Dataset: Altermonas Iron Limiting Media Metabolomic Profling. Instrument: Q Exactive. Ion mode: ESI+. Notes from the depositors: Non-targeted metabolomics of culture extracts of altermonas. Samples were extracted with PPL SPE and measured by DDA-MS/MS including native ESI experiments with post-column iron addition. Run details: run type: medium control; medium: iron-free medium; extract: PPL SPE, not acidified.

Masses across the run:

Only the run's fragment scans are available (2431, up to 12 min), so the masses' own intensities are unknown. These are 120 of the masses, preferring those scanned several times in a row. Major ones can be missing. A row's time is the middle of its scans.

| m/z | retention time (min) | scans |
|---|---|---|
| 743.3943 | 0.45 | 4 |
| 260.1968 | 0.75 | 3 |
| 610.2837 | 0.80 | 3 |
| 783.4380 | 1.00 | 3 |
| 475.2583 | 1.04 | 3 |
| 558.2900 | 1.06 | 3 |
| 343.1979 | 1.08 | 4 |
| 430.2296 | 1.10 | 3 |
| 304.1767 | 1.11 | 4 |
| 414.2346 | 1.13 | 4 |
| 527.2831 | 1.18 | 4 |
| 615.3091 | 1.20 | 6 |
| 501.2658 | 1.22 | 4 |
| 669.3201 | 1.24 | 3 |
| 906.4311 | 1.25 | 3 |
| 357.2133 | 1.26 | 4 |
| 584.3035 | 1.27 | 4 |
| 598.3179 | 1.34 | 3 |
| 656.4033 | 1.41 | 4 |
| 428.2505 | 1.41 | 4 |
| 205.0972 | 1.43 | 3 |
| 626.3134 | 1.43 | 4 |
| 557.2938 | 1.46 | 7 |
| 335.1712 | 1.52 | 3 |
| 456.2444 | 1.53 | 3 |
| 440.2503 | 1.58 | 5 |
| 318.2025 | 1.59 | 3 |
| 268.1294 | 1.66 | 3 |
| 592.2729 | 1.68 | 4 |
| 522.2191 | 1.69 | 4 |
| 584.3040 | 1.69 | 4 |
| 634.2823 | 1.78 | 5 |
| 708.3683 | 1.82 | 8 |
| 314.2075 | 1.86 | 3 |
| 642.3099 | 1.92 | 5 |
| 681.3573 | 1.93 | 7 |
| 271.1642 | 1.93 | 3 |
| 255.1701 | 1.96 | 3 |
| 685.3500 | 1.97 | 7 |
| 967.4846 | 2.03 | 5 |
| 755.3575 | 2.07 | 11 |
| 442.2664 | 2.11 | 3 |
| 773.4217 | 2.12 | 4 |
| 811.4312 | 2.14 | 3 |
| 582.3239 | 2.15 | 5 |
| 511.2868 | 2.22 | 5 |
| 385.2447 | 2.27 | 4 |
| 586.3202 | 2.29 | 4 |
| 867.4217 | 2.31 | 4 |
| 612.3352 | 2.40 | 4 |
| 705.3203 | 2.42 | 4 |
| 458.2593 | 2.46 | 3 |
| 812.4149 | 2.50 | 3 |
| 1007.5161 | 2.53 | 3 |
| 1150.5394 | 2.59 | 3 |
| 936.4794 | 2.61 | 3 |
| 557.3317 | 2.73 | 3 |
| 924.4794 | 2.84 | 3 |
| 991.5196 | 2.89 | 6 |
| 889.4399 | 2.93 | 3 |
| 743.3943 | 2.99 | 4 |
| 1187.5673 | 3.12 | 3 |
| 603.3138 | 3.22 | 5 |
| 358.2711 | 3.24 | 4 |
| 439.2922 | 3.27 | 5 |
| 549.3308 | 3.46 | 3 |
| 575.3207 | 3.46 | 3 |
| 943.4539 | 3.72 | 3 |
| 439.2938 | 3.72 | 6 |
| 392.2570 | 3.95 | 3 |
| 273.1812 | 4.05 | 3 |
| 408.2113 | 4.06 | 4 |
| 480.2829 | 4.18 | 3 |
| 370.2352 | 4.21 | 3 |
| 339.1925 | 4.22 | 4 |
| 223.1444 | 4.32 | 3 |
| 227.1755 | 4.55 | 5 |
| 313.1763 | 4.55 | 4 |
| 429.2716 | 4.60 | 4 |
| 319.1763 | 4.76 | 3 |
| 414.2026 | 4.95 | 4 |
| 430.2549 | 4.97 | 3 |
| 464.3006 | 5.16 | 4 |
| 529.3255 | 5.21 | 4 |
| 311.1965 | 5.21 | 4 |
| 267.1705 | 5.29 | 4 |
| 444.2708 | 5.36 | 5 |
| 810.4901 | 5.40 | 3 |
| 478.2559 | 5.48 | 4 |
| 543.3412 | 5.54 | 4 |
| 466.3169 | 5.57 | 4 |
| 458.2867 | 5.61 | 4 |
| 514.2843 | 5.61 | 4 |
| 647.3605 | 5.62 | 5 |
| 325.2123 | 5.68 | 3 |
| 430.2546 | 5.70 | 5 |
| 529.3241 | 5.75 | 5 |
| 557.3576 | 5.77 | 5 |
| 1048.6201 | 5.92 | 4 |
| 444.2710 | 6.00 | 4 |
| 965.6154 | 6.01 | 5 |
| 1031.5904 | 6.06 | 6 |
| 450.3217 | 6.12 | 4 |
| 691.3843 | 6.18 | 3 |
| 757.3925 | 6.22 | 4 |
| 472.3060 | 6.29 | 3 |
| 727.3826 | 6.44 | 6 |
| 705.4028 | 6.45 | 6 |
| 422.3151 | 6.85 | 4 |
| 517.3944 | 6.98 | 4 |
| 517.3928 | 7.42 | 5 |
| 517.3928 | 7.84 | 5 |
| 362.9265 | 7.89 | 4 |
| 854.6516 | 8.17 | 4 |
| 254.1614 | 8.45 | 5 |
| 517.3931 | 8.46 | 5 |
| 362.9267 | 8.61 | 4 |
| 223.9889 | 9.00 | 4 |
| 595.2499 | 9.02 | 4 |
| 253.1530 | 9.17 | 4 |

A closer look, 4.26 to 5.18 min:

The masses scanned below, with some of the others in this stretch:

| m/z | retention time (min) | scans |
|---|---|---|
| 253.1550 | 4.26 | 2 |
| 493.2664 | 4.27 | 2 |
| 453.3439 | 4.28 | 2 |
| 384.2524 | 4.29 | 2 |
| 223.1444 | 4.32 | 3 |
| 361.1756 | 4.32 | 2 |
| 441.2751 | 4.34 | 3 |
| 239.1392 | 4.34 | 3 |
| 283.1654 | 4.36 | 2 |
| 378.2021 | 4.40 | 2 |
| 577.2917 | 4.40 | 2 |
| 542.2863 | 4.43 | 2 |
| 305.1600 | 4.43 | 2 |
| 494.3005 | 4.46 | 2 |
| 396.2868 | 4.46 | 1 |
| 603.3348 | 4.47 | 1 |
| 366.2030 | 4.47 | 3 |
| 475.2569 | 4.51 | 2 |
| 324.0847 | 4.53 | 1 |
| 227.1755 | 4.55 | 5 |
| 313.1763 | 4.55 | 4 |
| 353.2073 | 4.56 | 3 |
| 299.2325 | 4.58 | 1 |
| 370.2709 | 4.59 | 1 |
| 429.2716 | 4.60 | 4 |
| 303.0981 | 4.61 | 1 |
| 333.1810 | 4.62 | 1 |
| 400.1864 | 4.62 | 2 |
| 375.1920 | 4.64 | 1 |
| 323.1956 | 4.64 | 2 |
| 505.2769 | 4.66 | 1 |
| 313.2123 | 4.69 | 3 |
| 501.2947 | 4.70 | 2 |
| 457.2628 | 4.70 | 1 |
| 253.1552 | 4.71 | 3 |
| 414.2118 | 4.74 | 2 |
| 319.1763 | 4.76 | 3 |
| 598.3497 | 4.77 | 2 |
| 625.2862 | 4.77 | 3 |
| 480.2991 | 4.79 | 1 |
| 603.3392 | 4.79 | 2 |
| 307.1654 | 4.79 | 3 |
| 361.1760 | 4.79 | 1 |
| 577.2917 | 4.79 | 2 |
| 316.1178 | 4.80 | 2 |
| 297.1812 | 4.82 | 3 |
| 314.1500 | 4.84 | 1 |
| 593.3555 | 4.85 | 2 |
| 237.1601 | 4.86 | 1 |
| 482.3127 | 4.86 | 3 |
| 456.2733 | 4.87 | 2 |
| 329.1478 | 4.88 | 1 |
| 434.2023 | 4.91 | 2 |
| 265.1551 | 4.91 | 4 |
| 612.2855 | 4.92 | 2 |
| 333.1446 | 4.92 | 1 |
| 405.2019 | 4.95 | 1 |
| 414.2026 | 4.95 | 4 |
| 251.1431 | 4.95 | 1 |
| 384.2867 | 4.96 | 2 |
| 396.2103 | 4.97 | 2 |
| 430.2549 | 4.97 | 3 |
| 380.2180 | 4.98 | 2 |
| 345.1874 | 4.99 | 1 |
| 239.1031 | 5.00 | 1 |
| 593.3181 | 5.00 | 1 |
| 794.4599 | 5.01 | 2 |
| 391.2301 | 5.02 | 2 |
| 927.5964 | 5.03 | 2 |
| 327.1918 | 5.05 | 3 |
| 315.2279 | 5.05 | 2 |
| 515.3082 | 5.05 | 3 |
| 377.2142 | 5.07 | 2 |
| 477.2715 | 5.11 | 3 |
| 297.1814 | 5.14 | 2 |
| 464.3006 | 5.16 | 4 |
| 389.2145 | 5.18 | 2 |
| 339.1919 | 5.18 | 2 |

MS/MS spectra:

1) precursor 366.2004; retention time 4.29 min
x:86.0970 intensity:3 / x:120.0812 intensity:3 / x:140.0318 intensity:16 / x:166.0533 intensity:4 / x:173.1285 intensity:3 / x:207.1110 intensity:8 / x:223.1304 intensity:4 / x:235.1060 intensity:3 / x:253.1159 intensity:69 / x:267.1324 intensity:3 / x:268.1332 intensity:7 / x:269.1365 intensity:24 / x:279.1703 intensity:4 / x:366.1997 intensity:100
Likely formula C16H29N3O5 ([M+Na]+, ion C16H29N3NaO5+).
Annotated peaks: 366.1997: C16H29N3NaO5+ precursor; 279.1703: C15H23N2O3+; 269.1365: C12H22NaO5+ loss of C4H7N3; 267.1324: C11H20N2NaO4+ loss of C5H9NO; 253.1159: C10H18N2NaO4+; 235.1060: C10H16N2NaO3+; 223.1304: C11H20NaO3+; 207.1110: C9H16N2NaO2+; 173.1285: C8H17N2O2+; 140.0318: C4H7NNaO3+; 120.0812: C8H10N+

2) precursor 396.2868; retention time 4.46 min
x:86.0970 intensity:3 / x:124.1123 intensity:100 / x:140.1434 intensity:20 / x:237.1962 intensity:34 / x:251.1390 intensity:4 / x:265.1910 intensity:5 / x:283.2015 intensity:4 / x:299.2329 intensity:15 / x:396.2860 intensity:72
Likely formula C21H37N3O4 ([M+H]+, ion C21H38N3O4+). Class: Carboxylic acids and derivatives.
Annotated peaks: 396.2860: C21H38N3O4+ precursor; 299.2329: C16H31N2O3+ loss of C5H7NO; 265.1910: C15H25N2O2+; 237.1962: C14H25N2O+; 140.1434: C9H18N+; 124.1123: C8H14N+

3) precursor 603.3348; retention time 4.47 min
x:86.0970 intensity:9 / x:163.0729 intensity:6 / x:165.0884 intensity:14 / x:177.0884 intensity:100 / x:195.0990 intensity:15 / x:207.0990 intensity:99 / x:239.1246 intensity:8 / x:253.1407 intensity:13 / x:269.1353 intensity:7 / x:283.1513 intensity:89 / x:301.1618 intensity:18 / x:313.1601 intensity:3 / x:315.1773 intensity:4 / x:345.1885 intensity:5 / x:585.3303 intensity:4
Low-mass fragments fit 86.0970 C5H12N+. No confident formula. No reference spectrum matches.

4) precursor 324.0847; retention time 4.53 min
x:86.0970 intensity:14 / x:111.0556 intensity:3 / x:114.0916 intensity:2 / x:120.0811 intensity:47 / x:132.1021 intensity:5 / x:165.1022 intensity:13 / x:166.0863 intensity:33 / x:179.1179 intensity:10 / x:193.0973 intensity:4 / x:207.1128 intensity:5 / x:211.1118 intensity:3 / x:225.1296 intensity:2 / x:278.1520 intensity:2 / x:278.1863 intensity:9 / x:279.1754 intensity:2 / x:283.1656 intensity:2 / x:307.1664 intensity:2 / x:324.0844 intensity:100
Composition C16H15NNaO5+; not identified further. Another ion of the same compound would help confirm this.
Annotated peaks: 324.0844: C16H15NNaO5+ precursor; 211.1118: C15H15O+; 166.0863: C9H12NO2+; 120.0811: C8H10N+

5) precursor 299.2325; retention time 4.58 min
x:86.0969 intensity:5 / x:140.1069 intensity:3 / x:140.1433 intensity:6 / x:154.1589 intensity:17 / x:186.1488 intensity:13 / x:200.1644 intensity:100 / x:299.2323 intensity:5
Tentative composition C16H31N2O3+.
Annotated peaks: 299.2323: C16H31N2O3+ precursor; 200.1644: C11H22NO2+ loss of C5H9NO; 186.1488: C10H20NO2+; 154.1589: C10H20N+; 140.1433: C9H18N+; 86.0969: C5H12N+

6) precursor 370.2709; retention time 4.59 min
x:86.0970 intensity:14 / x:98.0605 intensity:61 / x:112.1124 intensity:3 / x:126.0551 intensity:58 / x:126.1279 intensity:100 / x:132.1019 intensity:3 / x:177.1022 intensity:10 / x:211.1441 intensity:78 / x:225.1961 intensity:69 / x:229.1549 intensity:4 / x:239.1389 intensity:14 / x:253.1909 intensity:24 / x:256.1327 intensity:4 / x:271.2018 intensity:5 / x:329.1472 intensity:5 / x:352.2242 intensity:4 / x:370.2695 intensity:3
Low-mass fragments fit 126.1279 C8H16N+, 126.0551 C6H8NO2+, 98.0605 C5H8NO+, 86.0970 C5H12N+. Tentative formulas, best first: C19H36N3O4+ 0.22. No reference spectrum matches.

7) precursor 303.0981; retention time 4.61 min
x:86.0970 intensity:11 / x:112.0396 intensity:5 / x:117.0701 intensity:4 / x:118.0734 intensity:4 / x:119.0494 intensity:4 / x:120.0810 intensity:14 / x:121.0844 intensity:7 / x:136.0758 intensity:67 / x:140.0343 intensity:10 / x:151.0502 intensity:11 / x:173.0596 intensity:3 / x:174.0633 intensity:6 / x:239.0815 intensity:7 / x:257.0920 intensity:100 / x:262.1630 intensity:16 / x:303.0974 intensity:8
Likely formula C15H14N2O5 ([M+H]+, ion C15H15N2O5+).
Structure candidates for C15H14N2O5 [M+H]+, most likely first: 0.34 O=C(NC(Cc1ccc(O)cc1)C(=O)O)c1ncccc1O; 0.07 O=C(NC(Cc1ccc(O)cc1)C(=O)O)c1cccnc1O (in silico); 0.59 other
Annotated peaks: 303.0974: C15H15N2O5+ precursor; 257.0920: C14H13N2O3+ loss of CH2O2; 239.0815: C14H11N2O2+ loss of CH2O2 + H2O; 151.0502: C7H7N2O2+; 140.0343: C6H6NO3+; 136.0758: C8H10NO+; 120.0810: C8H10N+; 112.0396: C5H6NO2+

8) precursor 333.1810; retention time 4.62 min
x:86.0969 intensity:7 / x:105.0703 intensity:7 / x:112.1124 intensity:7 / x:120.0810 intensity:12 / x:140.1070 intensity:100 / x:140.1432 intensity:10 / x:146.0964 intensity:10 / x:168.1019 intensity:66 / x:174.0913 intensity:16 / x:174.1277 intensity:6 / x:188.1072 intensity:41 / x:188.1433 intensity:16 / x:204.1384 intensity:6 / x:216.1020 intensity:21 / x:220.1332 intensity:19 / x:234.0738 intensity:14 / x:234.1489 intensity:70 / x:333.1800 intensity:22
Likely formula C18H24N2O4 ([M+H]+, ion C18H25N2O4+). Class: Carboxylic acids and derivatives.
Annotated peaks: 333.1800: C18H25N2O4+ precursor; 234.1489: C14H20NO2+ loss of C4H5NO2; 220.1332: C13H18NO2+; 216.1020: C13H14NO2+; 204.1384: C13H18NO+; 188.1433: C13H18N+; 188.1072: C12H14NO+; 174.1277: C12H16N+; 174.0913: C11H12NO+; 168.1019: C9H14NO2+; 146.0964: C10H12N+; 140.1432: C9H18N+; 140.1070: C8H14NO+; 120.0810: C8H10N+; 112.1124: C7H14N+; 105.0703: C8H9+; 86.0969: C5H12N+

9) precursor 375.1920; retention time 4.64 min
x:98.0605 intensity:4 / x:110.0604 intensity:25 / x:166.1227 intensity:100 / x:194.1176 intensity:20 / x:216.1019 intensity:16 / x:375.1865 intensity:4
Likely formula C20H26N2O5 ([M+H]+, ion C20H27N2O5+).
Annotated peaks: 216.1019: C13H14NO2+; 194.1176: C11H16NO2+; 166.1227: C10H16NO+; 110.0604: C6H8NO+; 98.0605: C5H8NO+

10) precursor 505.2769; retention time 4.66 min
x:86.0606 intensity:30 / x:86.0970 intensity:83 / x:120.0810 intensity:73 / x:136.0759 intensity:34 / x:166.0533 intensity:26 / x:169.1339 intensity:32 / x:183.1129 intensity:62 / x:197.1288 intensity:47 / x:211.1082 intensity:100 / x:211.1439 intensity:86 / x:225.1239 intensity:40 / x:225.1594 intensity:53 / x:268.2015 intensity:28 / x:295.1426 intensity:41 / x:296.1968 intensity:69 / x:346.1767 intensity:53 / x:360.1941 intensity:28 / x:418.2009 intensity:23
Low-mass fragments fit 169.1339 C9H17N2O+, 136.0759 C8H10NO+, 120.0810 C8H10N+, 86.0970 C5H12N+, 86.0606 C4H8NO+. Possible markers: 136.0759 (tyrosine immonium), 120.0810 (phenylalanine immonium), 86.0970 (leucine or isoleucine immonium). No confident formula. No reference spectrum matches.

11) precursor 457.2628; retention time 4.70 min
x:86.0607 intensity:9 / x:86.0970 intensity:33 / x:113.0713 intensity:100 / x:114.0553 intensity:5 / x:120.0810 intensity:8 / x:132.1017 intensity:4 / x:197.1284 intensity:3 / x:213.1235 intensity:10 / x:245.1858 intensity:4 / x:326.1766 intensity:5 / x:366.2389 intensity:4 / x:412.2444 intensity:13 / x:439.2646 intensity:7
Low-mass fragments fit 120.0810 C8H10N+, 114.0553 C5H8NO2+, 113.0713 C5H9N2O+, 86.0970 C5H12N+, 86.0607 C4H8NO+. Possible markers: 86.0970 (leucine or isoleucine immonium). No confident formula. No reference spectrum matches.

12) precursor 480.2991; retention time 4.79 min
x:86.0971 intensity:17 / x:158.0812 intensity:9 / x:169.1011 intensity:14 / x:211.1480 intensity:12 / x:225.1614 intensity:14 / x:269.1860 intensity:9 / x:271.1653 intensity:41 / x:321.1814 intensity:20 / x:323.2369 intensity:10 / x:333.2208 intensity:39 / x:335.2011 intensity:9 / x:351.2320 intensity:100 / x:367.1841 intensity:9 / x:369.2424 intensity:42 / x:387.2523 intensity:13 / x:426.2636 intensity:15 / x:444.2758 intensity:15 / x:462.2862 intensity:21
Tentative composition C26H42NO7+. Class: Steroids and steroid derivatives.
Structure candidates for C26H41NO7 [M+H]+, most likely first: 0.08 CC(CCC(=O)NCC(=O)O)C1CCC2C3C(O)CC4CC(O)CCC4(C)C3C(O)C(=O)C12C (in silico); 0.05 CC(C=CC(=O)NCC(=O)O)C1CCC2C3C(O)C(O)C4CC(O)CCC4(C)C3CC(O)C12C; 0.87 other
Annotated peaks: 462.2862: C26H40NO6+ loss of H2O; 444.2758: C26H38NO5+ loss of 2 H2O; 426.2636: C26H36NO4+ loss of 3 H2O; 387.2523: C24H35O4+ loss of C2H7NO3; 369.2424: C24H33O3+; 351.2320: C24H31O2+; 335.2011: C23H27O2+; 333.2208: C24H29O+; 323.2369: C23H31O+; 211.1480: C16H19+; 169.1011: C13H13+; 158.0812: C7H12NO3+; 86.0971: C5H12N+

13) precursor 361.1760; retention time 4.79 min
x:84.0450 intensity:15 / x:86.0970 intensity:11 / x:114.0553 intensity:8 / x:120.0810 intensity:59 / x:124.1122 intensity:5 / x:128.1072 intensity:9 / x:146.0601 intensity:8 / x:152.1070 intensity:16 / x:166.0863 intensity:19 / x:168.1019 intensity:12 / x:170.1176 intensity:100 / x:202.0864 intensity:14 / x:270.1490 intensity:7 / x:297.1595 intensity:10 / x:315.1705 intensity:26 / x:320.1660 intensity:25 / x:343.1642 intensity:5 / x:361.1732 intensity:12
Likely formula C19H24N2O5 ([M+H]+, ion C19H25N2O5+). Class: Carboxylic acids and derivatives.
Annotated peaks: 361.1732: C19H25N2O5+ precursor; 343.1642: C19H23N2O4+ loss of H2O; 315.1705: C18H23N2O3+ loss of CH2O2; 297.1595: C18H21N2O2+ loss of CH2O2 + H2O; 270.1490: C17H20NO2+ loss of C2H5NO3; 202.0864: C12H12NO2+; 170.1176: C9H16NO2+; 168.1019: C9H14NO2+; 166.0863: C9H12NO2+; 152.1070: C9H14NO+; 146.0601: C9H8NO+; 128.1072: C7H14NO+; 124.1122: C8H14N+; 120.0810: C8H10N+; 114.0553: C5H8NO2+; 86.0970: C5H12N+; 84.0450: C4H6NO+

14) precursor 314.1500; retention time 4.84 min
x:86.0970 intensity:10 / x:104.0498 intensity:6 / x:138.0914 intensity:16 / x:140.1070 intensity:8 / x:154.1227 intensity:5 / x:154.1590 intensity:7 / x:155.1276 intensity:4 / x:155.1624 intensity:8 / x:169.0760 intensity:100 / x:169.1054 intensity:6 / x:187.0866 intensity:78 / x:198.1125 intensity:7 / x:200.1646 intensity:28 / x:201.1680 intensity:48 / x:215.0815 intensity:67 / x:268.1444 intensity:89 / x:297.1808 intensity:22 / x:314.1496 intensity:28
Likely formula C17H19N3O3 ([M+H]+, ion C17H20N3O3+).
Annotated peaks: 314.1496: C17H20N3O3+ precursor; 268.1444: C16H18N3O+ loss of CH2O2; 215.0815: C12H11N2O2+ loss of C5H9NO; 198.1125: C10H16NO3+; 187.0866: C11H11N2O+; 169.0760: C11H9N2+; 154.1227: C9H16NO+; 140.1070: C8H14NO+; 138.0914: C8H12NO+; 104.0498: C7H6N+; 86.0970: C5H12N+

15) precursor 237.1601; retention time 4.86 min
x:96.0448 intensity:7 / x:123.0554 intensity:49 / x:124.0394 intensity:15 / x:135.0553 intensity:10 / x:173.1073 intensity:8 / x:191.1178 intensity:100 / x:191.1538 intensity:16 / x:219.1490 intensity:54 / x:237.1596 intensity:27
Composition C13H21N2O2+; not identified further.
Annotated peaks: 237.1596: C13H21N2O2+ precursor; 219.1490: C13H19N2O+ loss of H2O; 191.1538: C12H19N2+ loss of CH2O2; 191.1178: C11H15N2O+ loss of C2H6O; 173.1073: C11H13N2+; 135.0553: C7H7N2O+; 124.0394: C6H6NO2+; 123.0554: C6H7N2O+; 96.0448: C5H6NO+

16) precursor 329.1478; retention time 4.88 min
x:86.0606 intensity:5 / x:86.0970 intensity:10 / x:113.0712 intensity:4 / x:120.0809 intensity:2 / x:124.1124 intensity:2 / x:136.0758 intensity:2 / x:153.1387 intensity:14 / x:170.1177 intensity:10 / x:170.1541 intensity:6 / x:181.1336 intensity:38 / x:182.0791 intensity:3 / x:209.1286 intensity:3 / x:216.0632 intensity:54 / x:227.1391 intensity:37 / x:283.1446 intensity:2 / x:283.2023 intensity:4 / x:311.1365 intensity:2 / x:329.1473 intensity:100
Likely formula C16H22N2O4 ([M+Na]+, ion C16H22N2NaO4+). Class: Carboxylic acids and derivatives.
Annotated peaks: 329.1473: C16H22N2NaO4+ precursor; 227.1391: C11H19N2O3+; 216.0632: C10H11NNaO3+; 209.1286: C11H17N2O2+; 182.0791: C7H13NNaO3+; 181.1336: C10H17N2O+; 170.1541: C10H20NO+; 170.1177: C9H16NO2+; 153.1387: C9H17N2+; 136.0758: C8H10NO+; 120.0809: C8H10N+; 113.0712: C5H9N2O+; 86.0970: C5H12N+; 86.0606: C4H8NO+

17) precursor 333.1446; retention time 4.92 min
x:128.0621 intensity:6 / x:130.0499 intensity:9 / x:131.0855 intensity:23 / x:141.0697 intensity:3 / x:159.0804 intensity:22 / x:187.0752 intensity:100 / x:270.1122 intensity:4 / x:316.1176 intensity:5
Composition C17H21N2O5+; not identified further. Class: Carboxylic acids and derivatives.
Annotated peaks: 316.1176: C17H18NO5+ loss of NH3; 187.0752: C12H11O2+; 159.0804: C11H11O+; 131.0855: C10H11+; 130.0499: C5H8NO3+

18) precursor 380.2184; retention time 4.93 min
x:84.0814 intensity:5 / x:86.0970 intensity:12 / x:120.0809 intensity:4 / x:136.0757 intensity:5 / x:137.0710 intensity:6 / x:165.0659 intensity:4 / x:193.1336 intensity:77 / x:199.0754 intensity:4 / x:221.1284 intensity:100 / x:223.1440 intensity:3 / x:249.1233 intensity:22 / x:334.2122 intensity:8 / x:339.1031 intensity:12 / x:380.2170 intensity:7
Composition C19H30N3O5+; not identified further. Class: Carboxylic acids and derivatives.
Annotated peaks: 380.2170: C19H30N3O5+ precursor; 334.2122: C18H28N3O3+ loss of CH2O2; 249.1233: C13H17N2O3+; 221.1284: C12H17N2O2+; 199.0754: C13H11O2+; 193.1336: C11H17N2O+; 165.0659: C8H9N2O2+; 137.0710: C7H9N2O+; 136.0757: C8H10NO+; 120.0809: C8H10N+; 86.0970: C5H12N+; 84.0814: C5H10N+

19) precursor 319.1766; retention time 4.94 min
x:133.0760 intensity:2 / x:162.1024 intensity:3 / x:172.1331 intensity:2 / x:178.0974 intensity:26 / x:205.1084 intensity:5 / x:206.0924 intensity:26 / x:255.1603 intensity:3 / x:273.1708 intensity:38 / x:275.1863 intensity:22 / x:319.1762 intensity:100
Likely formula C16H22N4O3 ([M+H]+, ion C16H23N4O3+). Class: Carboxylic acids and derivatives.
Annotated peaks: 319.1762: C16H23N4O3+ precursor; 275.1863: C15H23N4O+ loss of CO2; 273.1708: C15H21N4O+ loss of CH2O2; 255.1603: C15H19N4+ loss of CH2O2 + H2O; 206.0924: C10H12N3O2+; 205.1084: C10H13N4O+; 178.0974: C9H12N3O+; 172.1331: C9H18NO2+; 162.1024: C9H12N3+; 133.0760: C8H9N2+

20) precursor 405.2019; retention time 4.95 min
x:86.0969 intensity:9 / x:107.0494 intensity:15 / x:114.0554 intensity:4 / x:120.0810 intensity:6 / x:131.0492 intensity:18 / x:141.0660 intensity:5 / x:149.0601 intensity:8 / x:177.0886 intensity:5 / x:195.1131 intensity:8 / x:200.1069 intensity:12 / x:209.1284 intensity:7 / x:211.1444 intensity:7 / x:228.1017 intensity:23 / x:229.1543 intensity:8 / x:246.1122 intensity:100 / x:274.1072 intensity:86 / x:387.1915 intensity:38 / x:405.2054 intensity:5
Tentative composition C21H29N2O6+.
Annotated peaks: 405.2054: C21H29N2O6+ precursor; 387.1915: C21H27N2O5+ loss of H2O; 274.1072: C15H16NO4+; 246.1122: C14H16NO3+; 229.1543: C11H21N2O3+; 228.1017: C14H14NO2+; 211.1444: C11H19N2O2+; 209.1284: C11H17N2O2+; 200.1069: C13H14NO+; 195.1131: C10H15N2O2+; 149.0601: C9H9O2+; 141.0660: C6H9N2O2+; 131.0492: C9H7O+; 120.0810: C8H10N+; 114.0554: C5H8NO2+; 107.0494: C7H7O+; 86.0969: C5H12N+

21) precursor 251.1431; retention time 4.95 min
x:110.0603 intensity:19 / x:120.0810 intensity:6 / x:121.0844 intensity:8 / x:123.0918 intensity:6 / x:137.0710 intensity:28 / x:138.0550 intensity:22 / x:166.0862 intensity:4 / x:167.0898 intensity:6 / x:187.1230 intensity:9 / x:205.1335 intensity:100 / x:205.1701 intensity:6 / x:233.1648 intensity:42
Tentative composition C18H19O+. Another ion of the same compound would help confirm this. Some main peaks are unassigned, so the spectrum may be mixed.

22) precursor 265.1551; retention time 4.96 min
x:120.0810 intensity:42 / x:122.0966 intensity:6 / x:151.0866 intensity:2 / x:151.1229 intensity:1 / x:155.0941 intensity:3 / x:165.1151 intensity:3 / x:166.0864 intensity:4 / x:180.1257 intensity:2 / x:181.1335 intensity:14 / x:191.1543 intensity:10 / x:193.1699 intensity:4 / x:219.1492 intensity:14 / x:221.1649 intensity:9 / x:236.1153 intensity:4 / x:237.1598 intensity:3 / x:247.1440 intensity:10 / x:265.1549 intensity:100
Likely formula C14H20N2O3 ([M+H]+, ion C14H21N2O3+).
Annotated peaks: 265.1549: C14H21N2O3+ precursor; 247.1440: C14H19N2O2+ loss of H2O; 237.1598: C13H21N2O2+ loss of CO; 221.1649: C13H21N2O+ loss of CO2; 219.1492: C13H19N2O+ loss of CH2O2; 193.1699: C12H21N2+ loss of C2O3; 191.1543: C12H19N2+ loss of C2H2O3; 181.1335: C10H17N2O+ loss of C4H4O2; 166.0864: C9H12NO2+ loss of C5H9NO; 122.0966: C8H12N+; 120.0810: C8H10N+

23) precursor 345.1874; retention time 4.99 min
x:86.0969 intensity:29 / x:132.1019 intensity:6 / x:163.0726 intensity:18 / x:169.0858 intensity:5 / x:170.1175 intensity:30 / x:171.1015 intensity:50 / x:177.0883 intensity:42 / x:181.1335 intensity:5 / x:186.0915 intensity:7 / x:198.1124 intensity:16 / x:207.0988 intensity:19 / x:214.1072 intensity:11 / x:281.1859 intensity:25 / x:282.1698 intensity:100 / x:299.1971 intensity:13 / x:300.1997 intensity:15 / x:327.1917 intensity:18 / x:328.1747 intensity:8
Low-mass fragments fit 132.1019 C6H14NO2+, 86.0969 C5H12N+. Possible markers: 86.0969 (leucine or isoleucine immonium). No confident formula. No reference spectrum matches.

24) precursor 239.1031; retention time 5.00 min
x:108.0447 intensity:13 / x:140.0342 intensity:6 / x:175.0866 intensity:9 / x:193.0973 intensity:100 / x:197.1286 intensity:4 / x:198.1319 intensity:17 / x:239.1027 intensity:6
Likely formula C11H14N2O4 ([M+H]+, ion C11H15N2O4+). Class: Carboxylic acids and derivatives.
Structure candidates for C11H14N2O4 [M+H]+, most likely first: 0.20 CC(C)C(NC(=O)c1ncccc1O)C(=O)O (in silico); 0.16 CC(C)C(NC(=O)c1ccc[nH]c1=O)C(=O)O; 0.64 other
Annotated peaks: 239.1027: C11H15N2O4+ precursor; 193.0973: C10H13N2O2+ loss of CH2O2; 175.0866: C10H11N2O+ loss of CH2O2 + H2O; 140.0342: C6H6NO3+ loss of C5H9NO; 108.0447: C6H6NO+

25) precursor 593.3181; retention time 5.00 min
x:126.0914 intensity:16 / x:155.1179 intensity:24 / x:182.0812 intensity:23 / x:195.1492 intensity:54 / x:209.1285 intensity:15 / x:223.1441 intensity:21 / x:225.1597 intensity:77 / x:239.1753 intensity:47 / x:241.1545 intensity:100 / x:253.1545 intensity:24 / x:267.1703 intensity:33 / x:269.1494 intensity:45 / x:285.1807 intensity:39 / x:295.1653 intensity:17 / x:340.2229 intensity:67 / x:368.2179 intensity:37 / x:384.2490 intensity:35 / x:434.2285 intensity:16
Tentative composition C29H45N4O9+. This scan alone may not settle the call.
Annotated peaks: 434.2285: C22H32N3O6+; 384.2490: C19H34N3O5+; 368.2179: C18H30N3O5+; 340.2229: C17H30N3O4+; 295.1653: C15H23N2O4+; 285.1807: C14H25N2O4+; 269.1494: C13H21N2O4+; 267.1703: C14H23N2O3+; 253.1545: C13H21N2O3+; 241.1545: C12H21N2O3+; 239.1753: C13H23N2O2+; 225.1597: C12H21N2O2+; 223.1441: C12H19N2O2+; 209.1285: C11H17N2O2+; 195.1492: C11H19N2O+; 182.0812: C9H12NO3+; 155.1179: C8H15N2O+; 126.0914: C7H12NO+

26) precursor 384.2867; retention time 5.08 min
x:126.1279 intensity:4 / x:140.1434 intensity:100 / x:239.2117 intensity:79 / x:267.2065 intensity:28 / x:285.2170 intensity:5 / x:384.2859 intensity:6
Low-mass fragments fit 140.1434 C9H18N+. Tentative formulas, best first: C20H38N3O4+ 0.45. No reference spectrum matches.

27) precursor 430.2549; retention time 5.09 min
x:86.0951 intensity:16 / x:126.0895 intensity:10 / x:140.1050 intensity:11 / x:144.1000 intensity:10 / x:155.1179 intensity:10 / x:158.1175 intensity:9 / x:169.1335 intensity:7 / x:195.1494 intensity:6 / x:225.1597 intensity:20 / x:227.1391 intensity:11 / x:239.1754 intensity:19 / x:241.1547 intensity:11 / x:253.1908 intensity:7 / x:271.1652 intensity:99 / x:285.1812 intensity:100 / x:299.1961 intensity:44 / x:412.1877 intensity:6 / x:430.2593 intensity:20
Likely formula C20H35N3O7 ([M+H]+, ion C20H36N3O7+). Class: Carboxylic acids and derivatives.
Annotated peaks: 430.2593: C20H36N3O7+ precursor; 299.1961: C15H27N2O4+; 285.1812: C14H25N2O4+; 271.1652: C13H23N2O4+; 253.1908: C14H25N2O2+; 241.1547: C12H21N2O3+; 239.1754: C13H23N2O2+; 227.1391: C11H19N2O3+; 225.1597: C12H21N2O2+; 195.1494: C11H19N2O+; 169.1335: C9H17N2O+; 158.1175: C8H16NO2+; 155.1179: C8H15N2O+

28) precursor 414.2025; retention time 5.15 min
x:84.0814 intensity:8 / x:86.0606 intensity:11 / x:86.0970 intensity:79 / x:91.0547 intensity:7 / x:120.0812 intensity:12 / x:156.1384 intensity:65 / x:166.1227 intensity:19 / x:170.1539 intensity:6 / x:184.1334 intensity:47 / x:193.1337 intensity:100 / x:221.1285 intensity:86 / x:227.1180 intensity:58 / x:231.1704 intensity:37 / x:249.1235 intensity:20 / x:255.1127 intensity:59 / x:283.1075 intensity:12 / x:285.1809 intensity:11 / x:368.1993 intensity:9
Likely formula C22H27N3O5 ([M+H]+, ion C22H28N3O5+).
Annotated peaks: 283.1075: C16H15N2O3+; 255.1127: C15H15N2O2+; 249.1235: C13H17N2O3+; 227.1180: C14H15N2O+; 221.1285: C12H17N2O2+; 193.1337: C11H17N2O+; 184.1334: C10H18NO2+; 170.1539: C10H20NO+; 166.1227: C10H16NO+; 156.1384: C9H18NO+; 120.0812: C8H10N+; 91.0547: C7H7+; 86.0970: C5H12N+; 86.0606: C4H8NO+; 84.0814: C5H10N+

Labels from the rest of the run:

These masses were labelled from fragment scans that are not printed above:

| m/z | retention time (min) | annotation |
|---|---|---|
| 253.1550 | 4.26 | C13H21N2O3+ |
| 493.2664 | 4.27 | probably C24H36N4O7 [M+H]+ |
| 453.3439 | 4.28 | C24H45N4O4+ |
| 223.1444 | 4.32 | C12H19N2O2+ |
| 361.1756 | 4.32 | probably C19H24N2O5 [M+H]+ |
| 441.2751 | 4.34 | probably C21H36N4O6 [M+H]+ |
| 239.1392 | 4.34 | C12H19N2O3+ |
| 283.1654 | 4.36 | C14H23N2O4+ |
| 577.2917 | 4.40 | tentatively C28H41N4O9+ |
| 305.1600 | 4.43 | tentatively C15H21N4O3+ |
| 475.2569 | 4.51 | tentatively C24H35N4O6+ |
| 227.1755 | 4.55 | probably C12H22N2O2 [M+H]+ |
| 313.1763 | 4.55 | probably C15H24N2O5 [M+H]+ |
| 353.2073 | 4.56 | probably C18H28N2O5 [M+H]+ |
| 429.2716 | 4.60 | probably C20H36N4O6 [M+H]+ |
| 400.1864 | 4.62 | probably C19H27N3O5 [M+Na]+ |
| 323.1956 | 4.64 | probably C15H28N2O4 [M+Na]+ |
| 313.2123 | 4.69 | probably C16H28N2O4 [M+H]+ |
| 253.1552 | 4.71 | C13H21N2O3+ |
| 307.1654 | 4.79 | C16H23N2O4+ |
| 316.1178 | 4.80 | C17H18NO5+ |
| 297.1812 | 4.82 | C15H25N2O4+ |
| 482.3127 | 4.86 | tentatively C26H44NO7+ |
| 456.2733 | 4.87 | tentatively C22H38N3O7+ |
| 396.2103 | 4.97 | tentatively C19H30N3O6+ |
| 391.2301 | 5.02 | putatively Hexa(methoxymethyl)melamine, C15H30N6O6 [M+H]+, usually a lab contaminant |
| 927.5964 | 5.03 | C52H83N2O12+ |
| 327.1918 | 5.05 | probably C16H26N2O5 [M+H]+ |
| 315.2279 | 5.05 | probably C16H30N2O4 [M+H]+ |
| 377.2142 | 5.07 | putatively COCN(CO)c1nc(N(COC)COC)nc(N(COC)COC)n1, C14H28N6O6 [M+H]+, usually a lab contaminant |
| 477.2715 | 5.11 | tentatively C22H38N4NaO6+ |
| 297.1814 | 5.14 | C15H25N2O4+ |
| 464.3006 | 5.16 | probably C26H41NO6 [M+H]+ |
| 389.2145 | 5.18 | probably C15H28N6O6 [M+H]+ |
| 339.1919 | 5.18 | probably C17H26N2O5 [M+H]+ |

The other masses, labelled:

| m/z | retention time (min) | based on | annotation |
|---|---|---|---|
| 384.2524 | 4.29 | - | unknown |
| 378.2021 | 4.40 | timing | probably [M+NH4]+ of the molecule that gives 361.1756 (C19H24N2O5) |
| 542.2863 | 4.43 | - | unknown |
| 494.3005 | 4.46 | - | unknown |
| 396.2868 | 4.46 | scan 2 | probably C21H37N3O4 [M+H]+ |
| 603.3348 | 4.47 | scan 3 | unknown |
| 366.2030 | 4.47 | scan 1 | probably C16H29N3O5 [M+Na]+ |
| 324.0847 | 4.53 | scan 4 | probably C16H15NNaO5+ |
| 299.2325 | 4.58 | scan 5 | tentatively C16H31N2O3+ |
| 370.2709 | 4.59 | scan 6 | unknown |
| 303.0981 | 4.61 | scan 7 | probably C15H14N2O5 [M+H]+ |
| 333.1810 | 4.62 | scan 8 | probably C18H24N2O4 [M+H]+ |
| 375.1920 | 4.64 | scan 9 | probably C20H26N2O5 [M+H]+ |
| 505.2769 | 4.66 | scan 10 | unknown |
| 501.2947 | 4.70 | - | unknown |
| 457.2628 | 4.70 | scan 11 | unknown |
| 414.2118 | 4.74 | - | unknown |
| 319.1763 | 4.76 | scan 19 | probably C16H22N4O3 [M+H]+ |
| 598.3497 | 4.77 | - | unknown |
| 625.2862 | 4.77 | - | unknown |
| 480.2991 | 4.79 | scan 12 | tentatively C26H42NO7+ |
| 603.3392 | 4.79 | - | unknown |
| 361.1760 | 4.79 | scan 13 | probably C19H24N2O5 [M+H]+ |
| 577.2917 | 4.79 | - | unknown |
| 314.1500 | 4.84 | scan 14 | probably C17H19N3O3 [M+H]+ |
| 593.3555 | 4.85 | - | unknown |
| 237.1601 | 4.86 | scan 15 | C13H21N2O2+ |
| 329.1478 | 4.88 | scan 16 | probably C16H22N2O4 [M+Na]+ |
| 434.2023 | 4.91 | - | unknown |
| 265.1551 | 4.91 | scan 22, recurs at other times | probably C14H20N2O3 [M+H]+ (perhaps background, or a peak's tail) |
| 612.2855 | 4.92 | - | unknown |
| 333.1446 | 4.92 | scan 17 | C17H21N2O5+ |
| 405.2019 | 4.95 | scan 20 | tentatively C21H29N2O6+ |
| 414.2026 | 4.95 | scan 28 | probably C22H27N3O5 [M+H]+ |
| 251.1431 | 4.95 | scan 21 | tentatively C18H19O+ (the spectrum may be mixed) |
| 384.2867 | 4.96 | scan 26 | unknown |
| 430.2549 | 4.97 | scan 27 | probably C20H35N3O7 [M+H]+ |
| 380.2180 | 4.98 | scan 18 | C19H30N3O5+ |
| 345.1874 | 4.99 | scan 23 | unknown |
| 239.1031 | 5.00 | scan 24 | probably C11H14N2O4 [M+H]+ |
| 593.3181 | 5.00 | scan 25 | tentatively C29H45N4O9+ |
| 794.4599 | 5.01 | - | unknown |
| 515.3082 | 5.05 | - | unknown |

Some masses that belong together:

- At 4.32 min, 2 masses probably come from one molecule, C19H24N2O5: 361.1756 [M+H]+ and 378.2021 [M+NH4]+.